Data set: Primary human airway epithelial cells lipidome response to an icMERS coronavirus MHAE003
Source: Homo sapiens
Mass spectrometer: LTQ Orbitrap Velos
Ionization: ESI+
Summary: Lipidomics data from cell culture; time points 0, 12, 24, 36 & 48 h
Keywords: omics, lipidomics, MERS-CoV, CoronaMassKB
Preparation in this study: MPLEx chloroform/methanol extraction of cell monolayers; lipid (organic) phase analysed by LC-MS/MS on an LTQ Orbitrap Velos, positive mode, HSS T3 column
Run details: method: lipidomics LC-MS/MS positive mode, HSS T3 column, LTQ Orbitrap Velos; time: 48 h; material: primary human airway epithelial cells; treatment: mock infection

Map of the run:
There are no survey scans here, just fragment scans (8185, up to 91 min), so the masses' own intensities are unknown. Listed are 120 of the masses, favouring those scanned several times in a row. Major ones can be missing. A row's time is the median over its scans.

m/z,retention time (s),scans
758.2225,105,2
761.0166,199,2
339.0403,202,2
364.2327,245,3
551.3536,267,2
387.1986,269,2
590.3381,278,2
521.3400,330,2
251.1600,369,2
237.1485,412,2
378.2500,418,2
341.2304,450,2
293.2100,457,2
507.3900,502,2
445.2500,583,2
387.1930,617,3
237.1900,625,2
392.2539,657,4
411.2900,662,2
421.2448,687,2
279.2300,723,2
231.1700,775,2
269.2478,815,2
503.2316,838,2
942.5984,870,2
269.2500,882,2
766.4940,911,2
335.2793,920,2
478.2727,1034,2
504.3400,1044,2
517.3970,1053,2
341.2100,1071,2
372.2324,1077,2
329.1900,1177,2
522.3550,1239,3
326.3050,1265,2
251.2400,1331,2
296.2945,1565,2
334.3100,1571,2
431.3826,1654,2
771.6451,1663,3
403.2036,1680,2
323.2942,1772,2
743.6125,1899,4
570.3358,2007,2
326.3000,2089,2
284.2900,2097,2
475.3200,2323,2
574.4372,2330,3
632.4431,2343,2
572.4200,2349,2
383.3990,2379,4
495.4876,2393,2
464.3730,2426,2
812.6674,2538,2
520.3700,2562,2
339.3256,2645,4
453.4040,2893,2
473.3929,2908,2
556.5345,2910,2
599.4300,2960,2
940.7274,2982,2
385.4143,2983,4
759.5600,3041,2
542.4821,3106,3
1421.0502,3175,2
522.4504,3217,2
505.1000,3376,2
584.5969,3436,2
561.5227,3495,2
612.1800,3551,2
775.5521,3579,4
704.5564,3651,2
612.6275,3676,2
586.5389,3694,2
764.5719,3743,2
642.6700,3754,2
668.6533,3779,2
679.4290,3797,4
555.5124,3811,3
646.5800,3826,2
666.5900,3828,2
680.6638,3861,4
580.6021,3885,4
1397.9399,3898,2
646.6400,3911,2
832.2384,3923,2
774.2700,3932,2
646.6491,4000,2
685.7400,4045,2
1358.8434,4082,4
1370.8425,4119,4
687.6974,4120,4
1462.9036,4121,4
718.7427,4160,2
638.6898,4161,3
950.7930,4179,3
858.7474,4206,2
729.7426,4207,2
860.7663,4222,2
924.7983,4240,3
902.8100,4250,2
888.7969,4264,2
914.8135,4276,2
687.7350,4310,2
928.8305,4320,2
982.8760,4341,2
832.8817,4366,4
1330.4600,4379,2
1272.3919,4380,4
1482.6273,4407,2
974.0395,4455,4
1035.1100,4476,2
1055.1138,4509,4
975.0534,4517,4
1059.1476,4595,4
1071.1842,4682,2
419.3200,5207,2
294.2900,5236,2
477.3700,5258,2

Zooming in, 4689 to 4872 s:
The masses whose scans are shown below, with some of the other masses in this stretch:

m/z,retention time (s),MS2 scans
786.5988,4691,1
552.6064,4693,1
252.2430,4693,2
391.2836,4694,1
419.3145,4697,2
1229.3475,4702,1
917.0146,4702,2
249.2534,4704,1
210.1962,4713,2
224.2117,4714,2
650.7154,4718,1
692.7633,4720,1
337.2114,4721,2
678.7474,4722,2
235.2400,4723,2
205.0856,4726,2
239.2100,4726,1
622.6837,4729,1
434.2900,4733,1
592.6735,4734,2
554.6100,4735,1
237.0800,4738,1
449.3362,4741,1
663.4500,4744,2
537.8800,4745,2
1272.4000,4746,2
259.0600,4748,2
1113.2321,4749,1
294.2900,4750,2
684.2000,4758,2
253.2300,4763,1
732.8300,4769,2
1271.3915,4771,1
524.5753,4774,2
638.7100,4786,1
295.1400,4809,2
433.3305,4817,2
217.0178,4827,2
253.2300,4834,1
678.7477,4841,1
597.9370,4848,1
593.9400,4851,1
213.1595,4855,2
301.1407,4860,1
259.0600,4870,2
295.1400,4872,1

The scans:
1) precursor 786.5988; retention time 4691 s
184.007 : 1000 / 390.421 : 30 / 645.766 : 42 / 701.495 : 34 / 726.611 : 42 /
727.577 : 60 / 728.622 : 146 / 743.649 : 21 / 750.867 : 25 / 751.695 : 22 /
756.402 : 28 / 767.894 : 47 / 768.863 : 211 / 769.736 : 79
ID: Tentative composition C44H85NO8P+. This scan alone may not settle the call. Confidence 0.85.

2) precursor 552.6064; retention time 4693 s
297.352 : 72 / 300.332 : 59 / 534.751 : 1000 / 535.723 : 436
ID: Tentative composition C37H78NO+.

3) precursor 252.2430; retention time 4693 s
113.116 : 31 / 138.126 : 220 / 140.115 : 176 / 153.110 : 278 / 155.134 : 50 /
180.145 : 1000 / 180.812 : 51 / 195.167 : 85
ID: Ion formula C15H30N3+; adduct and structure open. This scan alone may not settle the call. Some main peaks are unassigned, so the spectrum may be mixed.

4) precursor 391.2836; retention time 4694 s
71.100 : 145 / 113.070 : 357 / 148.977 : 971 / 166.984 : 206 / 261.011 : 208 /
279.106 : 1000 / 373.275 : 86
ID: Tentative composition C24H39O4+. This scan alone may not settle the call. Some main peaks are unassigned, so the spectrum may be mixed.

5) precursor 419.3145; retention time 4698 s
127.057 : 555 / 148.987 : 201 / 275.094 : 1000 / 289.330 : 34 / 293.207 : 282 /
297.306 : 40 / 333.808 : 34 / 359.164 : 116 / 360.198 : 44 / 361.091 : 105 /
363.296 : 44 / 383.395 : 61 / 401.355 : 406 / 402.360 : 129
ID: Tentative composition C26H43O4+. This scan alone may not settle the call. Some main peaks are unassigned, so the spectrum may be mixed.

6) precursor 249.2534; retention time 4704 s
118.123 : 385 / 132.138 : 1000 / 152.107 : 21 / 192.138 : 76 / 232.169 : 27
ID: Low-mass fragments fit 132.138 C7H18NO+, 118.123 C6H16NO+.

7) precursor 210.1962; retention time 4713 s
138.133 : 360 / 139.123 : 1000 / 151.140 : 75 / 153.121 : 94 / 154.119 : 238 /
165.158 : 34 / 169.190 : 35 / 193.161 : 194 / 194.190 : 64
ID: Likely formula C12H23N3 ([M+H]+, ion C12H24N3+). This scan alone may not settle the call. Confidence 0.76.
Peak formulas, by exact mass:
- m/z 139.123 C8H15N2+ (C4H9N lost)

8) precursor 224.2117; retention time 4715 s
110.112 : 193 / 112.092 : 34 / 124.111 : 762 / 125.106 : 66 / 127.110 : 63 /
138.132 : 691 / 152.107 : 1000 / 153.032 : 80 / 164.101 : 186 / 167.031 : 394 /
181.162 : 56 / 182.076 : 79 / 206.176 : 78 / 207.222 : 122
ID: Ion formula C13H26N3+; adduct and structure open. This scan alone may not settle the call. Some main peaks are unassigned, so the spectrum may be mixed.

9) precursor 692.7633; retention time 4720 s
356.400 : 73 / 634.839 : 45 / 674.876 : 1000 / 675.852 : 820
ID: Likely inorganic or metal-containing ion. This scan alone may not settle the call. Confidence 0.78.

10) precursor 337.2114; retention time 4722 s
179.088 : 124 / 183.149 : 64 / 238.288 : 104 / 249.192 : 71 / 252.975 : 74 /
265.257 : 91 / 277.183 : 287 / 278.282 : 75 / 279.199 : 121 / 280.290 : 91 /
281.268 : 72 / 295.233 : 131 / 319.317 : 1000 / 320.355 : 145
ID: Tentative composition C18H29N2O4+. Some main peaks are unassigned, so the spectrum may be mixed.

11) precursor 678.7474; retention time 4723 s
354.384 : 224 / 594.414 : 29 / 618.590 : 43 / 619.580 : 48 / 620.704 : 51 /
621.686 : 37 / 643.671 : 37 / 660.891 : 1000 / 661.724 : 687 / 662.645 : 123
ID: Likely inorganic or metal-containing ion. This scan alone may not settle the call. Confidence 0.76.

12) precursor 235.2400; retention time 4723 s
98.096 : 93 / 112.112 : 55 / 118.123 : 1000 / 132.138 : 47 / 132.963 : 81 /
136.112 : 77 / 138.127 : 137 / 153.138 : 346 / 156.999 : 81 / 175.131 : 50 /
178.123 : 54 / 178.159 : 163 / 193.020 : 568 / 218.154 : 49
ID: The ion at 118.123 would be the monomer if this is a proton-bound dimer.

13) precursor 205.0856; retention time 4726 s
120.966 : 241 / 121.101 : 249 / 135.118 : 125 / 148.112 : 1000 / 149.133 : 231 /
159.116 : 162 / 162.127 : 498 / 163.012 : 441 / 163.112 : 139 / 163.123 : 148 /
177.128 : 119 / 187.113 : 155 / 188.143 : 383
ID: Tentative composition C12H13O3+. This scan alone may not settle the call.

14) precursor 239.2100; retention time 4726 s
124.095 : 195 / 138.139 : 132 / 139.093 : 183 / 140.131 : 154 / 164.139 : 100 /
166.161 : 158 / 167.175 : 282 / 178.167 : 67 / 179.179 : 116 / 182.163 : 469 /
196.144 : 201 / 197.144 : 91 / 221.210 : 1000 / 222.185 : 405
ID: Tentative composition C14H27N2O+. This scan alone may not settle the call. Some main peaks are unassigned, so the spectrum may be mixed.

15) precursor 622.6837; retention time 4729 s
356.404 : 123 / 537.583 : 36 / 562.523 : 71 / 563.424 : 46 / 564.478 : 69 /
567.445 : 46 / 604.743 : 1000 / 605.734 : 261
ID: Tentative composition C42H88NO+. This scan alone may not settle the call.

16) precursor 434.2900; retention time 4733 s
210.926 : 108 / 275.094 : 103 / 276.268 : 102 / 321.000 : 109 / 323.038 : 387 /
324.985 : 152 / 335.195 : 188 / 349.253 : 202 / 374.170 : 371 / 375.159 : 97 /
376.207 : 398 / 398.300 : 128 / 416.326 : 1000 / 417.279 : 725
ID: Tentative composition C25H40NO5+. Some main peaks are unassigned, so the spectrum may be mixed.

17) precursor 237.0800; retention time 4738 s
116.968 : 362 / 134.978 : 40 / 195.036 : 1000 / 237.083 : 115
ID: Likely inorganic or metal-containing ion. Confidence 0.93.

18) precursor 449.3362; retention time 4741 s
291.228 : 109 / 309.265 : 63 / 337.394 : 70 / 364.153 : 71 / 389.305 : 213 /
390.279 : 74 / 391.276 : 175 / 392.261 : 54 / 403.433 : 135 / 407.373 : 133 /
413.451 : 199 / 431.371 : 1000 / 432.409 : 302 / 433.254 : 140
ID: Tentative composition C26H45N2O4+. This scan alone may not settle the call. Some main peaks are unassigned, so the spectrum may be mixed.

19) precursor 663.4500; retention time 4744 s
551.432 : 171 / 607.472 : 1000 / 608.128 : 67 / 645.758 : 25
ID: Ion formula C42H64O4P+; adduct and structure open. This scan alone may not settle the call.

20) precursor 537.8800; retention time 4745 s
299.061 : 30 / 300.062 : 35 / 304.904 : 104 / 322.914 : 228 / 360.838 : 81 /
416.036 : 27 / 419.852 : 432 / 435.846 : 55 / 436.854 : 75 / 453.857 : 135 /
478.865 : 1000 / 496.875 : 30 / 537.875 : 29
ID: Likely inorganic or metal-containing ion. Confidence 0.80.

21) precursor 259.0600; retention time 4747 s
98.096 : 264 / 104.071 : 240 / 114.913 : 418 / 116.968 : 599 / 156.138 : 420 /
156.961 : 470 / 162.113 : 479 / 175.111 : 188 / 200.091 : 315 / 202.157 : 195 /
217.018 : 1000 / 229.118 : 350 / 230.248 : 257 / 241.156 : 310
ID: Low-mass fragments fit 104.071 C4H10NO2+, 98.096 C6H12N+.

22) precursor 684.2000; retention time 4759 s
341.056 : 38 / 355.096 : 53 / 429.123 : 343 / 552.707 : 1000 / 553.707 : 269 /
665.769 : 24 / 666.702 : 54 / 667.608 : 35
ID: Likely siloxane background ion. This scan alone may not settle the call. Confidence 0.93.

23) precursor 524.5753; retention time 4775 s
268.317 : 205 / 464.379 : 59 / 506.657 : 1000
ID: Tentative composition C35H74NO+.

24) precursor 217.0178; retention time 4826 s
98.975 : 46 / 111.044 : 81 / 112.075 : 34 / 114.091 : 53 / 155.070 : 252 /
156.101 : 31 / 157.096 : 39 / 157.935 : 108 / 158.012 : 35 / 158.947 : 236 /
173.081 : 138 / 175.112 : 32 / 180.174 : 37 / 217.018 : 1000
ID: Unassigned.

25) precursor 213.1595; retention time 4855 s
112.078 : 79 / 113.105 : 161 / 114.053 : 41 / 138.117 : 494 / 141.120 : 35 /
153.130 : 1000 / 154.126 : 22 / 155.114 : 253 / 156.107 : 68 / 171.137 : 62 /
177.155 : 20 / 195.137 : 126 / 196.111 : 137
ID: Ion formula C11H21N2O2+; adduct and structure open. This scan alone may not settle the call. Some main peaks are unassigned, so the spectrum may be mixed.

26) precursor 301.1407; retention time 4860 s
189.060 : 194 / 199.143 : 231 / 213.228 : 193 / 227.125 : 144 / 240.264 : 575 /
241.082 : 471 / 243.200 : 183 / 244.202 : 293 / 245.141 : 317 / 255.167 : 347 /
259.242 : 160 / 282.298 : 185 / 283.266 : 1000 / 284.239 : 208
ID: Tentative composition C16H22NaO4+.

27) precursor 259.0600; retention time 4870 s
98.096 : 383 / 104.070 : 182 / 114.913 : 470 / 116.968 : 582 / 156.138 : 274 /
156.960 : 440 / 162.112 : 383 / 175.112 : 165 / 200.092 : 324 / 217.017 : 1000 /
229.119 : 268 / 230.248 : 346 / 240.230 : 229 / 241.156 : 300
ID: Low-mass fragments fit 104.070 C4H10NO2+, 98.096 C6H12N+.

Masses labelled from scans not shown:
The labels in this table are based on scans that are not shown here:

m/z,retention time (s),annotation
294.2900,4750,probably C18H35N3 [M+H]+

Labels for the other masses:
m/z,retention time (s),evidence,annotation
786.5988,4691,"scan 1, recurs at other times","tentatively C44H85NO8P+ (perhaps background, or a peak's tail)"
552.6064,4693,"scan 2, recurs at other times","tentatively C37H78NO+ (perhaps background, or a peak's tail)"
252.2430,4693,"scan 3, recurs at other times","probably C15H30N3+ (the spectrum may be mixed) (perhaps background, or a peak's tail)"
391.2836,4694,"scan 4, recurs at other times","tentatively C24H39O4+ (the spectrum may be mixed) (perhaps background, or a peak's tail)"
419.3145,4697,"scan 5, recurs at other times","tentatively C26H43O4+ (the spectrum may be mixed) (perhaps background, or a peak's tail)"
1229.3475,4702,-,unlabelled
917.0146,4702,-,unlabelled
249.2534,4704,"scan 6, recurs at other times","unlabelled (perhaps background, or a peak's tail)"
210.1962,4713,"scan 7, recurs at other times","probably C12H23N3 [M+H]+ (perhaps background, or a peak's tail)"
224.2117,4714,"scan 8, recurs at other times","probably C13H26N3+ (the spectrum may be mixed) (perhaps background, or a peak's tail)"
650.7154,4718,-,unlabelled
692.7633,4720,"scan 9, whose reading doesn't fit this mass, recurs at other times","unlabelled (perhaps background, or a peak's tail)"
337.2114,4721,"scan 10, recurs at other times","tentatively C18H29N2O4+ (the spectrum may be mixed) (perhaps background, or a peak's tail)"
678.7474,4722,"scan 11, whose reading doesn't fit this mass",unlabelled
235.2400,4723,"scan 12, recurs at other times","unlabelled (perhaps background, or a peak's tail)"
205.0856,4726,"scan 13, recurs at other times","tentatively C12H13O3+ (perhaps background, or a peak's tail)"
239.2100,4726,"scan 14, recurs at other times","tentatively C14H27N2O+ (the spectrum may be mixed) (perhaps background, or a peak's tail)"
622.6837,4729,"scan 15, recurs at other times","tentatively C42H88NO+ (perhaps background, or a peak's tail)"
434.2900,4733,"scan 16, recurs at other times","tentatively C25H40NO5+ (the spectrum may be mixed) (perhaps background, or a peak's tail)"
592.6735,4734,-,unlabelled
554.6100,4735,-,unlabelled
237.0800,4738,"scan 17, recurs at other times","probably an inorganic or metal-containing ion (perhaps background, or a peak's tail)"
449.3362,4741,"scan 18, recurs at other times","tentatively C26H45N2O4+ (the spectrum may be mixed) (perhaps background, or a peak's tail)"
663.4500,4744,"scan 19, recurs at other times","probably C42H64O4P+ (perhaps background, or a peak's tail)"
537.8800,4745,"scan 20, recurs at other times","probably an inorganic or metal-containing ion (perhaps background, or a peak's tail)"
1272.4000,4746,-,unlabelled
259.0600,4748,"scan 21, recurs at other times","unlabelled (perhaps background, or a peak's tail)"
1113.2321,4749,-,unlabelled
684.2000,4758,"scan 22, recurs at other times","probably a siloxane background ion (perhaps background, or a peak's tail)"
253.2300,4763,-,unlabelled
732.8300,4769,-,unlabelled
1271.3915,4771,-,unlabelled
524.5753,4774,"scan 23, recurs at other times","tentatively C35H74NO+ (perhaps background, or a peak's tail)"
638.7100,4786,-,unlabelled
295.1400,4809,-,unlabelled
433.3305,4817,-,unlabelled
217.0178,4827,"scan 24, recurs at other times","unlabelled (perhaps background, or a peak's tail)"
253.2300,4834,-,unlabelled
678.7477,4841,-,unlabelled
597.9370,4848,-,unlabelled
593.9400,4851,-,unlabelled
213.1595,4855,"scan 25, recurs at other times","probably C11H21N2O2+ (the spectrum may be mixed) (perhaps background, or a peak's tail)"
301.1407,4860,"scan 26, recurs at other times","tentatively C16H22NaO4+ (perhaps background, or a peak's tail)"
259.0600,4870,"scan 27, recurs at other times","unlabelled (perhaps background, or a peak's tail)"
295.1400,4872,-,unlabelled